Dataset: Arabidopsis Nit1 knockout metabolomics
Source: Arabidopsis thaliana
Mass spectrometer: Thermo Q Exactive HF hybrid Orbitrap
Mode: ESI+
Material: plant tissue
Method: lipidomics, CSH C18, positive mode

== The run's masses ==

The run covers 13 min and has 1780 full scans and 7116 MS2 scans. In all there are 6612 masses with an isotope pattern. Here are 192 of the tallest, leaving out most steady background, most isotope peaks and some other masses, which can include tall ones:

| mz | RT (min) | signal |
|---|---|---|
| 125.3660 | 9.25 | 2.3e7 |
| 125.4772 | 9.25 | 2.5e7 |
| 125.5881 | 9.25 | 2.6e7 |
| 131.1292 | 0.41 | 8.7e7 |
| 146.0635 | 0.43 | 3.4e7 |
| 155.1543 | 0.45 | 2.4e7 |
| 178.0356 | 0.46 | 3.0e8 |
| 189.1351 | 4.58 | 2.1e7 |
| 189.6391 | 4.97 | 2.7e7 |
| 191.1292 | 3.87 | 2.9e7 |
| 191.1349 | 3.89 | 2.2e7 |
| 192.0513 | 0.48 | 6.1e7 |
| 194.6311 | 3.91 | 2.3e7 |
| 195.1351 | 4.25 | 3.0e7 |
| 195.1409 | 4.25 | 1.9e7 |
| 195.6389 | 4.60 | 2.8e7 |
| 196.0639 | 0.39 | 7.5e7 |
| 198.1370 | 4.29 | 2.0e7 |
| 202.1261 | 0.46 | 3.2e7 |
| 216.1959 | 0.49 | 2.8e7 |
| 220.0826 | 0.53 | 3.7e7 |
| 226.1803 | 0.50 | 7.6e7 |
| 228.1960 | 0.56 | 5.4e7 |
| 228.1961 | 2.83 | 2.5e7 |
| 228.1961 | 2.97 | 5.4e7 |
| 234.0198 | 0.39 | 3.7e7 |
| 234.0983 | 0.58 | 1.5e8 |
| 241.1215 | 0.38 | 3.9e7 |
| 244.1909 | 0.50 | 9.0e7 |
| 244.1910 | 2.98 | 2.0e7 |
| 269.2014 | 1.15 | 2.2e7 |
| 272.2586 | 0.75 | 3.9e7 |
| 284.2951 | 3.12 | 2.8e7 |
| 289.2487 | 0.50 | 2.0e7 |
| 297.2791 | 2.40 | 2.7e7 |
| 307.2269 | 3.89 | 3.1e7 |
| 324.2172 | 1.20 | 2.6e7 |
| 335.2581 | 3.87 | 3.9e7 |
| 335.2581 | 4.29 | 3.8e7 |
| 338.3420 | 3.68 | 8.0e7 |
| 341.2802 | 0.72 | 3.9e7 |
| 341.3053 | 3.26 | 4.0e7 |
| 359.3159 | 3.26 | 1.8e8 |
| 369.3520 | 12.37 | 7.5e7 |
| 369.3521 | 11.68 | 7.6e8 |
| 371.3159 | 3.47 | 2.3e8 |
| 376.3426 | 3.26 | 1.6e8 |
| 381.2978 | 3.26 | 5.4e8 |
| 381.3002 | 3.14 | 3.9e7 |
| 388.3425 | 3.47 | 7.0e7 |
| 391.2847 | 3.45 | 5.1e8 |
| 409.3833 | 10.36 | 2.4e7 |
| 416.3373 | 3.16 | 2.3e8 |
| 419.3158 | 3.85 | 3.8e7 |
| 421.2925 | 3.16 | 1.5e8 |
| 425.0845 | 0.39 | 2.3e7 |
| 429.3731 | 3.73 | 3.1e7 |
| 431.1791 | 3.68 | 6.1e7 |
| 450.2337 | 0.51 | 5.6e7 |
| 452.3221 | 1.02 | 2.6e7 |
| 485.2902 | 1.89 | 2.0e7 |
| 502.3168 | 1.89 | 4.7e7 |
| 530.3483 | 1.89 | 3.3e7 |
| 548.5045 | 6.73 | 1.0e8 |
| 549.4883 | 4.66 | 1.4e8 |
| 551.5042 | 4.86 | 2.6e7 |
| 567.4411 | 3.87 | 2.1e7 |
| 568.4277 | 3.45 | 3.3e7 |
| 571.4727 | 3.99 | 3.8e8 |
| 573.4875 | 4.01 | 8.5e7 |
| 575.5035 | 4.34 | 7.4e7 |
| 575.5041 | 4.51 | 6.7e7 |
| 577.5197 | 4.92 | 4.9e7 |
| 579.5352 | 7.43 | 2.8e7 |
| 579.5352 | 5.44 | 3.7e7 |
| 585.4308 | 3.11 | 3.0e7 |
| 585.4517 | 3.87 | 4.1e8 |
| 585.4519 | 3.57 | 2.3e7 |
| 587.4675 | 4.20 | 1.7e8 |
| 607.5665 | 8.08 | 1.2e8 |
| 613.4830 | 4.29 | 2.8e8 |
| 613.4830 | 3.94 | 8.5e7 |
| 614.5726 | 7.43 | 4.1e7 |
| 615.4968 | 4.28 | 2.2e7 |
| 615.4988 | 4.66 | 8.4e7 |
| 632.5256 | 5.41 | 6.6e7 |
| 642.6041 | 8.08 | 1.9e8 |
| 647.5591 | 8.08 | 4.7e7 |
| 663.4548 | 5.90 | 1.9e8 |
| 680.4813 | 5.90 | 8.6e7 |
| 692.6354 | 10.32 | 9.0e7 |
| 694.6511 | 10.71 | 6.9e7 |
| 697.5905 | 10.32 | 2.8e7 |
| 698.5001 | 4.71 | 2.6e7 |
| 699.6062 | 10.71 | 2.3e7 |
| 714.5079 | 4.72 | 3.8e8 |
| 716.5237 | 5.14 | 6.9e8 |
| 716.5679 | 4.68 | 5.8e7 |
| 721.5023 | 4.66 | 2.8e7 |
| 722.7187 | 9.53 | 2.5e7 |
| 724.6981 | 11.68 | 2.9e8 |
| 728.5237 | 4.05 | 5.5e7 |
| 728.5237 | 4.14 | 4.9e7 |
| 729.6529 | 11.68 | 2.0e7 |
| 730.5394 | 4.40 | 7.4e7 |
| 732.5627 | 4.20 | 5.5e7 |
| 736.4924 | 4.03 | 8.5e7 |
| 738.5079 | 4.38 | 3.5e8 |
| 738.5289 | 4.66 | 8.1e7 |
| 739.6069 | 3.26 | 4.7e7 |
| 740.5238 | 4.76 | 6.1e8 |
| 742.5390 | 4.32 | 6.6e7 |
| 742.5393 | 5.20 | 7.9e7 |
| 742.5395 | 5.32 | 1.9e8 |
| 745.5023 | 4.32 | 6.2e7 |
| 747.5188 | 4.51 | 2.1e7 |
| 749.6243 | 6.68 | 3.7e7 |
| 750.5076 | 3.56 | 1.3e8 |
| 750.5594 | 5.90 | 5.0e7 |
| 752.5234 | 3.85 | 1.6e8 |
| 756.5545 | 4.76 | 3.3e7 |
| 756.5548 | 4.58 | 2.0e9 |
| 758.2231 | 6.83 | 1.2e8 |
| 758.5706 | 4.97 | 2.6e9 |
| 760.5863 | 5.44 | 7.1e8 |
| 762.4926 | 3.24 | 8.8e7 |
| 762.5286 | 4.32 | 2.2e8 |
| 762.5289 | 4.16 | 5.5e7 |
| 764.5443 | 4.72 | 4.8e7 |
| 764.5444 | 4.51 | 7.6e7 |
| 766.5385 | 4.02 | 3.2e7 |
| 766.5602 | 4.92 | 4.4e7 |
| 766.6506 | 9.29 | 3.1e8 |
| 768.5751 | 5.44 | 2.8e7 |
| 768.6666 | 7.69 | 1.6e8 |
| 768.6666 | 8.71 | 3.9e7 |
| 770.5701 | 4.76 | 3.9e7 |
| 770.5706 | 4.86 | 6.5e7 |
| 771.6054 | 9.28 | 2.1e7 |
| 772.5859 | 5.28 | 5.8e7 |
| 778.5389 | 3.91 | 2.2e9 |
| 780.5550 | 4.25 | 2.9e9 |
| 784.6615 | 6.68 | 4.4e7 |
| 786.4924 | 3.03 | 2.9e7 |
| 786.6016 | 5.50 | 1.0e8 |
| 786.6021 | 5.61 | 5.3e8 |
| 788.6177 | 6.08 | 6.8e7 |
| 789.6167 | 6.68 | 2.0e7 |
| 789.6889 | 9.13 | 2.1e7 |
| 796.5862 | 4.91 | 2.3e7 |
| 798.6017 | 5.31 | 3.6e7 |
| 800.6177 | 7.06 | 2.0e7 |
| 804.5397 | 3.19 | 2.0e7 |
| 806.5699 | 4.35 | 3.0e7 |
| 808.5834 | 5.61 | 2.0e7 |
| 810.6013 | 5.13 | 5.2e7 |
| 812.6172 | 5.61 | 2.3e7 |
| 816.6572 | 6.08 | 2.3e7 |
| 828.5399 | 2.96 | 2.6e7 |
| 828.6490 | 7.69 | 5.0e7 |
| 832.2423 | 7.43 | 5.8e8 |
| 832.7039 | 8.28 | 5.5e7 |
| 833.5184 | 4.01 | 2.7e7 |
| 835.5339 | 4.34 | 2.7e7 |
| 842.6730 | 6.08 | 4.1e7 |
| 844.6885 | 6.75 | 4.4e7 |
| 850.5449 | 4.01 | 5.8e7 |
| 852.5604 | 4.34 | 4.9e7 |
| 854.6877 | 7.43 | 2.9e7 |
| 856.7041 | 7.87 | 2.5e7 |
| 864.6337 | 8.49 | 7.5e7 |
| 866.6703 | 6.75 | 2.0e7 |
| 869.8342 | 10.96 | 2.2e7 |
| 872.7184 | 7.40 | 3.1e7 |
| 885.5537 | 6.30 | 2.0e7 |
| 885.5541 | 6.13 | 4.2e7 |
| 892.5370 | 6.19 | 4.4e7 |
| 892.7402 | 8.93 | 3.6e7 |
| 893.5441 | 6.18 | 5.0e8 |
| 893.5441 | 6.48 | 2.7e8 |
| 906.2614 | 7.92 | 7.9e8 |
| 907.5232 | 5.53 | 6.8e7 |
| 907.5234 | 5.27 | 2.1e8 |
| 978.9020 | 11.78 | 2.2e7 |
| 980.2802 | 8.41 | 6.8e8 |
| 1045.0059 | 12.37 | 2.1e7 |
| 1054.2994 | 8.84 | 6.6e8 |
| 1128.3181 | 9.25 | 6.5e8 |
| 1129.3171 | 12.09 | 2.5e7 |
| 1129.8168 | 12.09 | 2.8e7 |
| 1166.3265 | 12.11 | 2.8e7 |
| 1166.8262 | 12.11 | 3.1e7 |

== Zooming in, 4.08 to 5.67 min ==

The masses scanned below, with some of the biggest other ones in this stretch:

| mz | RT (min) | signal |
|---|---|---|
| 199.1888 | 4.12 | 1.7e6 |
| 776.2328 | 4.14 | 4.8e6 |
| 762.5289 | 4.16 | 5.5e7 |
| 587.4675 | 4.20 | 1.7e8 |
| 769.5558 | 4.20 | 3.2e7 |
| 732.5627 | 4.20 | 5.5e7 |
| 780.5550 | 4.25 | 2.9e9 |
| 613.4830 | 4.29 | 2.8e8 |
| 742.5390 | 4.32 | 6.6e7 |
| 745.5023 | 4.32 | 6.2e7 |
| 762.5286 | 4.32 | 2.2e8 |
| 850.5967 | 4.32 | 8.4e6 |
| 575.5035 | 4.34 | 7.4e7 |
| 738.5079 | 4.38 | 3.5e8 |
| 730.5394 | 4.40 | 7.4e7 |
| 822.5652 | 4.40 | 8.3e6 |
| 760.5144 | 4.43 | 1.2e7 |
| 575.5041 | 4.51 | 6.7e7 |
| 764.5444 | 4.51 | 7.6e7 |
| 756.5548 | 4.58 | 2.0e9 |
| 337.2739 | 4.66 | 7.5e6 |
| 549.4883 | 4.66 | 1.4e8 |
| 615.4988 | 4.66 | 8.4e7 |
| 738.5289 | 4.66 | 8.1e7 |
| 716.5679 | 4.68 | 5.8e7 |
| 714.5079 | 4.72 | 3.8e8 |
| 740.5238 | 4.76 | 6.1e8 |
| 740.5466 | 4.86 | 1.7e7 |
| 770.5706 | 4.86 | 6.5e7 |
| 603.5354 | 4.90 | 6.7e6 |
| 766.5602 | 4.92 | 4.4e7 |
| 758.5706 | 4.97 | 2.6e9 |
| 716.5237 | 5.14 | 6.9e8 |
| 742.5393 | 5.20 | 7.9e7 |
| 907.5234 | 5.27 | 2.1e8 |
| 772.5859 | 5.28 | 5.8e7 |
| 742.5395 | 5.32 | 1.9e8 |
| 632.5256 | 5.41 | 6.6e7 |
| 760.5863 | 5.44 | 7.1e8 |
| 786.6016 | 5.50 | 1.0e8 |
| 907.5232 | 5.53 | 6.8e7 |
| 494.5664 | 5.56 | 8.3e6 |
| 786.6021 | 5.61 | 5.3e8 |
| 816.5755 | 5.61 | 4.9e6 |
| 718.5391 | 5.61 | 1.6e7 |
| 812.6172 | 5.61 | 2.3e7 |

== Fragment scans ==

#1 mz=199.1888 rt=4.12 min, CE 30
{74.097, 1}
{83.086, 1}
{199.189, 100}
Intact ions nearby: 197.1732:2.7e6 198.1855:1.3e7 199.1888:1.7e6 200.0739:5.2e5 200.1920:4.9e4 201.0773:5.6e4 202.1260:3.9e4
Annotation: Best ion formula, uncertain: C12H24NO+. The selected precursor is its M+1 isotope peak.

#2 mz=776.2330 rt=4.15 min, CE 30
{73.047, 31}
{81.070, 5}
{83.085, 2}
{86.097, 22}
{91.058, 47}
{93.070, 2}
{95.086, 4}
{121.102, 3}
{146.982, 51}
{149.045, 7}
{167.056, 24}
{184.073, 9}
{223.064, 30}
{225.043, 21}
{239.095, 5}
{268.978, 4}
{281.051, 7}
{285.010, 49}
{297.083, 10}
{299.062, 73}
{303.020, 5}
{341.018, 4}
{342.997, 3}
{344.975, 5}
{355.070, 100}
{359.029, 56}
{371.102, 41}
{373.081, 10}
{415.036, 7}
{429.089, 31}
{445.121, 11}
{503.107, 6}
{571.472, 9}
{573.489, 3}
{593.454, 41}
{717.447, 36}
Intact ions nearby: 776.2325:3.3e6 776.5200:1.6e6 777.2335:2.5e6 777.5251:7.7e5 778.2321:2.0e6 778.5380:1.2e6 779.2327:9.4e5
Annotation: Reads as siloxane background ion.

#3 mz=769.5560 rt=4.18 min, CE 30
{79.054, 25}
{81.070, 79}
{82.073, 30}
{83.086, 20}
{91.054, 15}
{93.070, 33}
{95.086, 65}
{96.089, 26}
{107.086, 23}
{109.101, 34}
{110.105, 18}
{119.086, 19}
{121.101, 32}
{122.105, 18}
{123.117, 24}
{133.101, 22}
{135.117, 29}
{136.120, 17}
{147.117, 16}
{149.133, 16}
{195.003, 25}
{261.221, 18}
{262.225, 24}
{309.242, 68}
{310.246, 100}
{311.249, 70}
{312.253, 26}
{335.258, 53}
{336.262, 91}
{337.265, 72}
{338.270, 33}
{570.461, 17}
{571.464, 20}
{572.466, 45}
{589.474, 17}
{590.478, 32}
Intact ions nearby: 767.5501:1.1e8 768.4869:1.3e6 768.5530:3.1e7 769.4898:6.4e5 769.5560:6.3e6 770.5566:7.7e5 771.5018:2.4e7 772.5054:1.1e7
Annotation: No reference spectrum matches. Formula: undetermined. Low-mass fragments fit 147.117 C11H15+, 135.117 C10H15+, 133.101 C10H13+, 123.117 C9H15+, 121.101 C9H13+, 119.086 C9H11+, 109.101 C8H13+, 107.086 C8H11+, 95.086 C7H11+, 93.070 C7H9+, 91.054 C7H7+, 83.086 C6H11+, 81.070 C6H9+, 79.054 C6H7+.

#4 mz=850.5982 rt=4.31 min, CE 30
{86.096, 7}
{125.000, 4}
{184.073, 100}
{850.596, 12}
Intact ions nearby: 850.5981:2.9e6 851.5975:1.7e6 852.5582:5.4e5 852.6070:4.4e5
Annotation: Ion C48H85NO9P+, likely [M+H]+ of C48H84NO9P; structure open.
Fragment ions: 850.596 = C48H85NO9P+ precursor; 184.073 = C5H15NO4P+; 86.096 = C5H12N+

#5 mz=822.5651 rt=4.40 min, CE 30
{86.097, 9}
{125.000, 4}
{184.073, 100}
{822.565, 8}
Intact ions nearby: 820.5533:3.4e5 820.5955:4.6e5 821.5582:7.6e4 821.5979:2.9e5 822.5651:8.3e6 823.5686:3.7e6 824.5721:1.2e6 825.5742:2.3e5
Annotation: Ion C46H81NO9P+, likely [M+H]+ of C46H80NO9P; structure open.
Fragment ions: 822.565 = C46H81NO9P+ precursor; 184.073 = C5H15NO4P+; 125.000 = C2H6O4P+; 86.097 = C5H12N+

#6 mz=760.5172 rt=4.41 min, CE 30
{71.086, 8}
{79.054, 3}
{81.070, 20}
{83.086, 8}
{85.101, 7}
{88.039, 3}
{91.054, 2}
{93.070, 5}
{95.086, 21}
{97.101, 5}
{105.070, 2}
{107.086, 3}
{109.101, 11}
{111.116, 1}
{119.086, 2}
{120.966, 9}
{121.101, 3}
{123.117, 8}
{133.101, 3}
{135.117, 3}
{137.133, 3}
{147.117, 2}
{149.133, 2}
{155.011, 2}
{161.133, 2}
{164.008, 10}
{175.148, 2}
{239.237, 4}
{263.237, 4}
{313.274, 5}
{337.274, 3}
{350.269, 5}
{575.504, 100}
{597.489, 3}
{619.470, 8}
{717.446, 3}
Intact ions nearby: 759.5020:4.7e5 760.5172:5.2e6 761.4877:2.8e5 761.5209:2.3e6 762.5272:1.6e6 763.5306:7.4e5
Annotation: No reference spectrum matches. Formula: undetermined. Low-mass fragments fit 123.117 C9H15+, 109.101 C8H13+, 95.086 C7H11+, 85.101 C6H13+, 83.086 C6H11+, 81.070 C6H9+, 71.086 C5H11+.

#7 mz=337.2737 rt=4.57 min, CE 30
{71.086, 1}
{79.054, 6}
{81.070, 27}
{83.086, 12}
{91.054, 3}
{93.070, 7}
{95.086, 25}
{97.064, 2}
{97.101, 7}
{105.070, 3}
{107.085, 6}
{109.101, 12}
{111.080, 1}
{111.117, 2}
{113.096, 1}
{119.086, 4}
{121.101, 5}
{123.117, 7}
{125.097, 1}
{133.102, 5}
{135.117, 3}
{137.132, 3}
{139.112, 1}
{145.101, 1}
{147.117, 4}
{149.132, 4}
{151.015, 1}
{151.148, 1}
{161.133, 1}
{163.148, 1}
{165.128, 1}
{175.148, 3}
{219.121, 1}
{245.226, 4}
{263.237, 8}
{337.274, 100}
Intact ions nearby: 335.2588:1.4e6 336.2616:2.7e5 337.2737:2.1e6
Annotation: Ion C21H37O3+, likely [M+H-H2O]+ of C21H38O4; structure open.
Fragment ions: 337.274 = C21H37O3+ precursor; 263.237 = C18H31O+ (loss of C3H6O2); 245.226 = C18H29+ (loss of C3H8O3); 175.148 = C13H19+ (loss of C8H18O3); 163.148 = C12H19+ (loss of C9H18O3); 161.133 = C12H17+ (loss of C9H20O3); 149.132 = C11H17+ (loss of C10H20O3); 147.117 = C11H15+ (loss of C10H22O3); 137.132 = C10H17+; 135.117 = C10H15+; 133.102 = C10H13+; 123.117 = C9H15+; 121.101 = C9H13+; 119.086 = C9H11+; 111.117 = C8H15+; 109.101 = C8H13+; 107.085 = C8H11+; 105.070 = C8H9+; 97.101 = C7H13+; 97.064 = C6H9O+; 95.086 = C7H11+; 93.070 = C7H9+; 91.054 = C7H7+; 83.086 = C6H11+; 81.070 = C6H9+; 79.054 = C6H7+

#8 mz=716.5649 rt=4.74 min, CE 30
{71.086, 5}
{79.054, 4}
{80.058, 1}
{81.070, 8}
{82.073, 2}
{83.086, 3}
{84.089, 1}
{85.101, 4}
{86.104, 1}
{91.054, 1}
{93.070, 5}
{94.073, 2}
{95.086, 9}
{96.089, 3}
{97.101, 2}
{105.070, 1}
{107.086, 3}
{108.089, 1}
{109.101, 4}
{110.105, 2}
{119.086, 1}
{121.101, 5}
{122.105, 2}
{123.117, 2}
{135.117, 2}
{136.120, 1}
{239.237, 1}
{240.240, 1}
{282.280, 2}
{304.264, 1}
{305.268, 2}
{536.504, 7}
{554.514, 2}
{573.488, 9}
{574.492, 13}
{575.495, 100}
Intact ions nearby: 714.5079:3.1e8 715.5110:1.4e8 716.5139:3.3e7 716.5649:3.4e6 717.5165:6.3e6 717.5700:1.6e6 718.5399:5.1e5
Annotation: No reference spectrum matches. Formula: undetermined. Low-mass fragments fit 95.086 C7H11+, 93.070 C7H9+, 81.070 C6H9+. The spectrum may be mixed.

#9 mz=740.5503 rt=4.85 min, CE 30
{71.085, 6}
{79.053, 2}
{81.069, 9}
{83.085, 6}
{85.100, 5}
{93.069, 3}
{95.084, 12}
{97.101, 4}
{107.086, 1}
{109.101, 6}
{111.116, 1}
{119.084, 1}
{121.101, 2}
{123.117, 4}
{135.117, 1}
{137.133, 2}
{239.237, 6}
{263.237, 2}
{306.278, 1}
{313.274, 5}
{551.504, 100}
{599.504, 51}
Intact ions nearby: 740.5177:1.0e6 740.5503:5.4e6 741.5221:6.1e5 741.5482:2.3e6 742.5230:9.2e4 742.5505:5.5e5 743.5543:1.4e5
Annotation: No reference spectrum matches. Ranked ion formulas (unconfirmed): C42H78NO7S+ 0.10. Low-mass fragments fit 109.101 C8H13+.

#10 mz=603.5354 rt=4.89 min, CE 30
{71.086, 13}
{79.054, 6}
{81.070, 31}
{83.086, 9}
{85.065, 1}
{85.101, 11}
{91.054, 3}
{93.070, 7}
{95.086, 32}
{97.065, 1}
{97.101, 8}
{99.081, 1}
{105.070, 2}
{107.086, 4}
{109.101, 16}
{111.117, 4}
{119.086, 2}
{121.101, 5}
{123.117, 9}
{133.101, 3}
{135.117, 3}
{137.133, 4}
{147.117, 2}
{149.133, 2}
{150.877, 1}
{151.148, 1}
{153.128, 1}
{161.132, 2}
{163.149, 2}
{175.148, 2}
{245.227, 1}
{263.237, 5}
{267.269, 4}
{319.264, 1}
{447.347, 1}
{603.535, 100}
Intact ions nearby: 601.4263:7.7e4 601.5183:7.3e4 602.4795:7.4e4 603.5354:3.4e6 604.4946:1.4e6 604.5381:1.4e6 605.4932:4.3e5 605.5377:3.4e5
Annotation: Ion C39H71O4+, likely [M+H-H2O]+ of C39H72O5; structure open.
Fragment ions: 603.535 = C39H71O4+ precursor; 267.269 = C18H35O+; 263.237 = C18H31O+; 175.148 = C13H19+; 163.149 = C12H19+; 161.132 = C12H17+; 151.148 = C11H19+; 149.133 = C11H17+; 147.117 = C11H15+; 137.133 = C10H17+; 135.117 = C10H15+; 133.101 = C10H13+; 123.117 = C9H15+; 121.101 = C9H13+; 119.086 = C9H11+; 111.117 = C8H15+; 109.101 = C8H13+; 107.086 = C8H11+; 105.070 = C8H9+; 97.101 = C7H13+; 95.086 = C7H11+; 93.070 = C7H9+; 91.054 = C7H7+; 85.101 = C6H13+; 83.086 = C6H11+; 81.070 = C6H9+; 79.054 = C6H7+; 71.086 = C5H11+

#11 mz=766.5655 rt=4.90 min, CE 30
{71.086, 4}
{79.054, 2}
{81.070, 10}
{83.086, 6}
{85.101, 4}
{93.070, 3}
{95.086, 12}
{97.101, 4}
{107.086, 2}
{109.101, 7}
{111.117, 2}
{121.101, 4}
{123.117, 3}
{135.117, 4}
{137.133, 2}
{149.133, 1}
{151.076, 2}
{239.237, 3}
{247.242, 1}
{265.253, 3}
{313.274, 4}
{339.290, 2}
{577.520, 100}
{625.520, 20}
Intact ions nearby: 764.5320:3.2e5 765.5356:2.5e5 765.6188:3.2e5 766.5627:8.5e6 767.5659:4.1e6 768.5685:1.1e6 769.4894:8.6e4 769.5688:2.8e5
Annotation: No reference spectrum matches. Formula: undetermined. Low-mass fragments fit 109.101 C8H13+, 95.086 C7H11+, 83.086 C6H11+, 81.070 C6H9+.

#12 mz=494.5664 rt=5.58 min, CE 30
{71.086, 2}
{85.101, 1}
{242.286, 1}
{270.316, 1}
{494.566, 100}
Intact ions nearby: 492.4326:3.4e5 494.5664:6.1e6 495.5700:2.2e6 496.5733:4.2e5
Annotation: Composition C34H72N+; not identified further. Class: Organonitrogen compounds.
Fragment ions: 494.566 = C34H72N+ precursor; 270.316 = C18H40N+; 85.101 = C6H13+; 71.086 = C5H11+

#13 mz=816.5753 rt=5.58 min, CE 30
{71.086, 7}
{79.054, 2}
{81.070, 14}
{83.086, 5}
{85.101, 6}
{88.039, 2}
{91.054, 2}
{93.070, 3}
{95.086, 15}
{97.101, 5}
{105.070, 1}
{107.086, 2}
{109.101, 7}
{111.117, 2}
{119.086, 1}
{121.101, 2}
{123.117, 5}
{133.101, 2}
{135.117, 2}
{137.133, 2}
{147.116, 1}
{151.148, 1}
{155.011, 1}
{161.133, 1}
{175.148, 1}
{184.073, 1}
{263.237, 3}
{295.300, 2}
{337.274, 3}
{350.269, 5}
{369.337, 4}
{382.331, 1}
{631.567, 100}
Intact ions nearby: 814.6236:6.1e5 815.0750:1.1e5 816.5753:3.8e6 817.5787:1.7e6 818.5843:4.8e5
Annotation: PS 38:2, C44H82NO10P, [M+H]+; phosphatidylserine by its class-specific fragments. Sum composition; the individual chains are not resolved.
Fragment ions: 631.567 = C41H75O4+ (loss of C3H8NO6P); 350.269 = C21H36NO3+; 123.117 = C9H15+; 109.101 = C8H13+; 97.101 = C7H13+; 95.086 = C7H11+; 85.101 = C6H13+; 83.086 = C6H11+; 81.070 = C6H9+; 71.086 = C5H11+

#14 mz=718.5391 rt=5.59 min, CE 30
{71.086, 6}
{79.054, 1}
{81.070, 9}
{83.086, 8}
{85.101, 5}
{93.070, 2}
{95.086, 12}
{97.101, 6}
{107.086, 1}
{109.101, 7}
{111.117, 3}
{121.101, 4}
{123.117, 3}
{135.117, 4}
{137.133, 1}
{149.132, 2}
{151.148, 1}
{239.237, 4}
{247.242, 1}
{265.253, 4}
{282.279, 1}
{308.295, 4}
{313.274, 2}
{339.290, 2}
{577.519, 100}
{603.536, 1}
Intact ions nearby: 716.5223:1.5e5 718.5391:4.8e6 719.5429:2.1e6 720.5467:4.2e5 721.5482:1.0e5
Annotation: [M+H]+ of PE 34:1, C39H76NO8P (rule-based lipid annotation). Only the total of carbons and double bonds is known.
Fragment ions: 577.519 = C37H69O4+ (loss of C2H8NO4P); 265.253 = C18H33O+; 121.101 = C9H13+; 109.101 = C8H13+; 97.101 = C7H13+; 95.086 = C7H11+; 85.101 = C6H13+; 83.086 = C6H11+; 81.070 = C6H9+; 71.086 = C5H11+

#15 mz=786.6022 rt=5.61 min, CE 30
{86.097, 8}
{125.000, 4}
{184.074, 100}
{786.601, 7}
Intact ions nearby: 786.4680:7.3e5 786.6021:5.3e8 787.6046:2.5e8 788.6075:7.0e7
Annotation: Composition C44H85NO8P+; not identified further.
Fragment ions: 786.601 = C44H85NO8P+ precursor; 184.074 = C5H15NO4P+; 86.097 = C5H12N+

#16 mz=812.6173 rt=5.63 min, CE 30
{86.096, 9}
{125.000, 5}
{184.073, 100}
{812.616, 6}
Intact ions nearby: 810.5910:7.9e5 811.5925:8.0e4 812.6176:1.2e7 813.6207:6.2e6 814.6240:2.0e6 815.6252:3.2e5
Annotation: [M+H]+ of PC 38:3, C46H86NO8P.
Fragment ions: 812.616 = C46H87NO8P+ precursor; 184.073 = C5H15NO4P+; 125.000 = C2H6O4P+; 86.096 = C5H12N+

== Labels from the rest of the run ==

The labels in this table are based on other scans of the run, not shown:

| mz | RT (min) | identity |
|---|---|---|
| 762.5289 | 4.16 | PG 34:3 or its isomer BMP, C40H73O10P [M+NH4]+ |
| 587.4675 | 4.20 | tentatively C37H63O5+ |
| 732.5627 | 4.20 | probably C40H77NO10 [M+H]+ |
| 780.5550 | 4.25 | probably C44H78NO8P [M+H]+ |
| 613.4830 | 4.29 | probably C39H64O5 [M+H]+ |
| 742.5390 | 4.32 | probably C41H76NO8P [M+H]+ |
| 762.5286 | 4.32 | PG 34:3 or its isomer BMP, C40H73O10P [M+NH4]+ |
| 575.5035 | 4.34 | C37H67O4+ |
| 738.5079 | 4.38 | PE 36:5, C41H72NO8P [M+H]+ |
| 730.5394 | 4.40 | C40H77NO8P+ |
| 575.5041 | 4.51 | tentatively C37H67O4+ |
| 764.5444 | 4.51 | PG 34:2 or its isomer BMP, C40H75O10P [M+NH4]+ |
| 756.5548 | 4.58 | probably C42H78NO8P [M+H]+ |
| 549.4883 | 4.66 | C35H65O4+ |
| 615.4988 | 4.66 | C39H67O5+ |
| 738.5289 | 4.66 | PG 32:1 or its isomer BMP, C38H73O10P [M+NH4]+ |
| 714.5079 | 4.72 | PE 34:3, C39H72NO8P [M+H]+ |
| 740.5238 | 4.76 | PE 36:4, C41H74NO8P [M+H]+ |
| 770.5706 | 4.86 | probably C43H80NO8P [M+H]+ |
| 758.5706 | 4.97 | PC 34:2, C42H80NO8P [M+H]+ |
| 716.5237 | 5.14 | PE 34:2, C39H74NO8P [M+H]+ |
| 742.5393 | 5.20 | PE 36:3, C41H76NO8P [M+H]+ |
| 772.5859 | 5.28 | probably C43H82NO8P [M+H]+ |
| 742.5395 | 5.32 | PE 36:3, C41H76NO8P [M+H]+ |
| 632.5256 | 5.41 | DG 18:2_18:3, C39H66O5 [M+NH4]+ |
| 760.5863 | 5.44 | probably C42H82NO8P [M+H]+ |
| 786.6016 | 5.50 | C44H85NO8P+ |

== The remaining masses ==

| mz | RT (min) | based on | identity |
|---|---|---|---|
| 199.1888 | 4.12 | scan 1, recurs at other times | perhaps an isotope peak of C12H24NO+ (perhaps background, or a peak's tail) |
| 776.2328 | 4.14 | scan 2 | probably a siloxane background ion |
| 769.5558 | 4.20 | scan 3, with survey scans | probably an isotope peak of 766.5476 |
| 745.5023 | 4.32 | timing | probably [M+H]+ of the molecule that gives 762.5286 (PG 34:3 or its isomer BMP) |
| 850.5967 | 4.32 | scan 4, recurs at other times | probably C48H84NO9P [M+H]+ (perhaps background, or a peak's tail) |
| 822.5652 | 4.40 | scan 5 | probably C46H80NO9P [M+H]+ |
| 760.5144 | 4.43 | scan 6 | unknown |
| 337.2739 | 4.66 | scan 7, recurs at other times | probably C21H38O4 [M+H-H2O]+ (perhaps background, or a peak's tail) |
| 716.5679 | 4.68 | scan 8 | unknown |
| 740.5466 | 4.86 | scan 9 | unknown |
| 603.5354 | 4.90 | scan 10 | probably C39H72O5 [M+H-H2O]+ |
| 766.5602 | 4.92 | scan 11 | unknown |
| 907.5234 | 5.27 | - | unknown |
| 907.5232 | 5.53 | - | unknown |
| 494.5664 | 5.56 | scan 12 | C34H72N+ |
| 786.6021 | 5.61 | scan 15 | C44H85NO8P+ |
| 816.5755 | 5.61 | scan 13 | PS 38:2, C44H82NO10P [M+H]+ |
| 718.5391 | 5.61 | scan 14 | PE 34:1, C39H76NO8P [M+H]+ |
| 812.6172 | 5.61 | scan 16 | PC 38:3, C46H86NO8P [M+H]+ |

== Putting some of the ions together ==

- At 4.32 min, 2 masses probably come from one molecule, PG 34:3 or its isomer BMP (C40H73O10P): 762.5286 [M+NH4]+ and 745.5023 [M+H]+.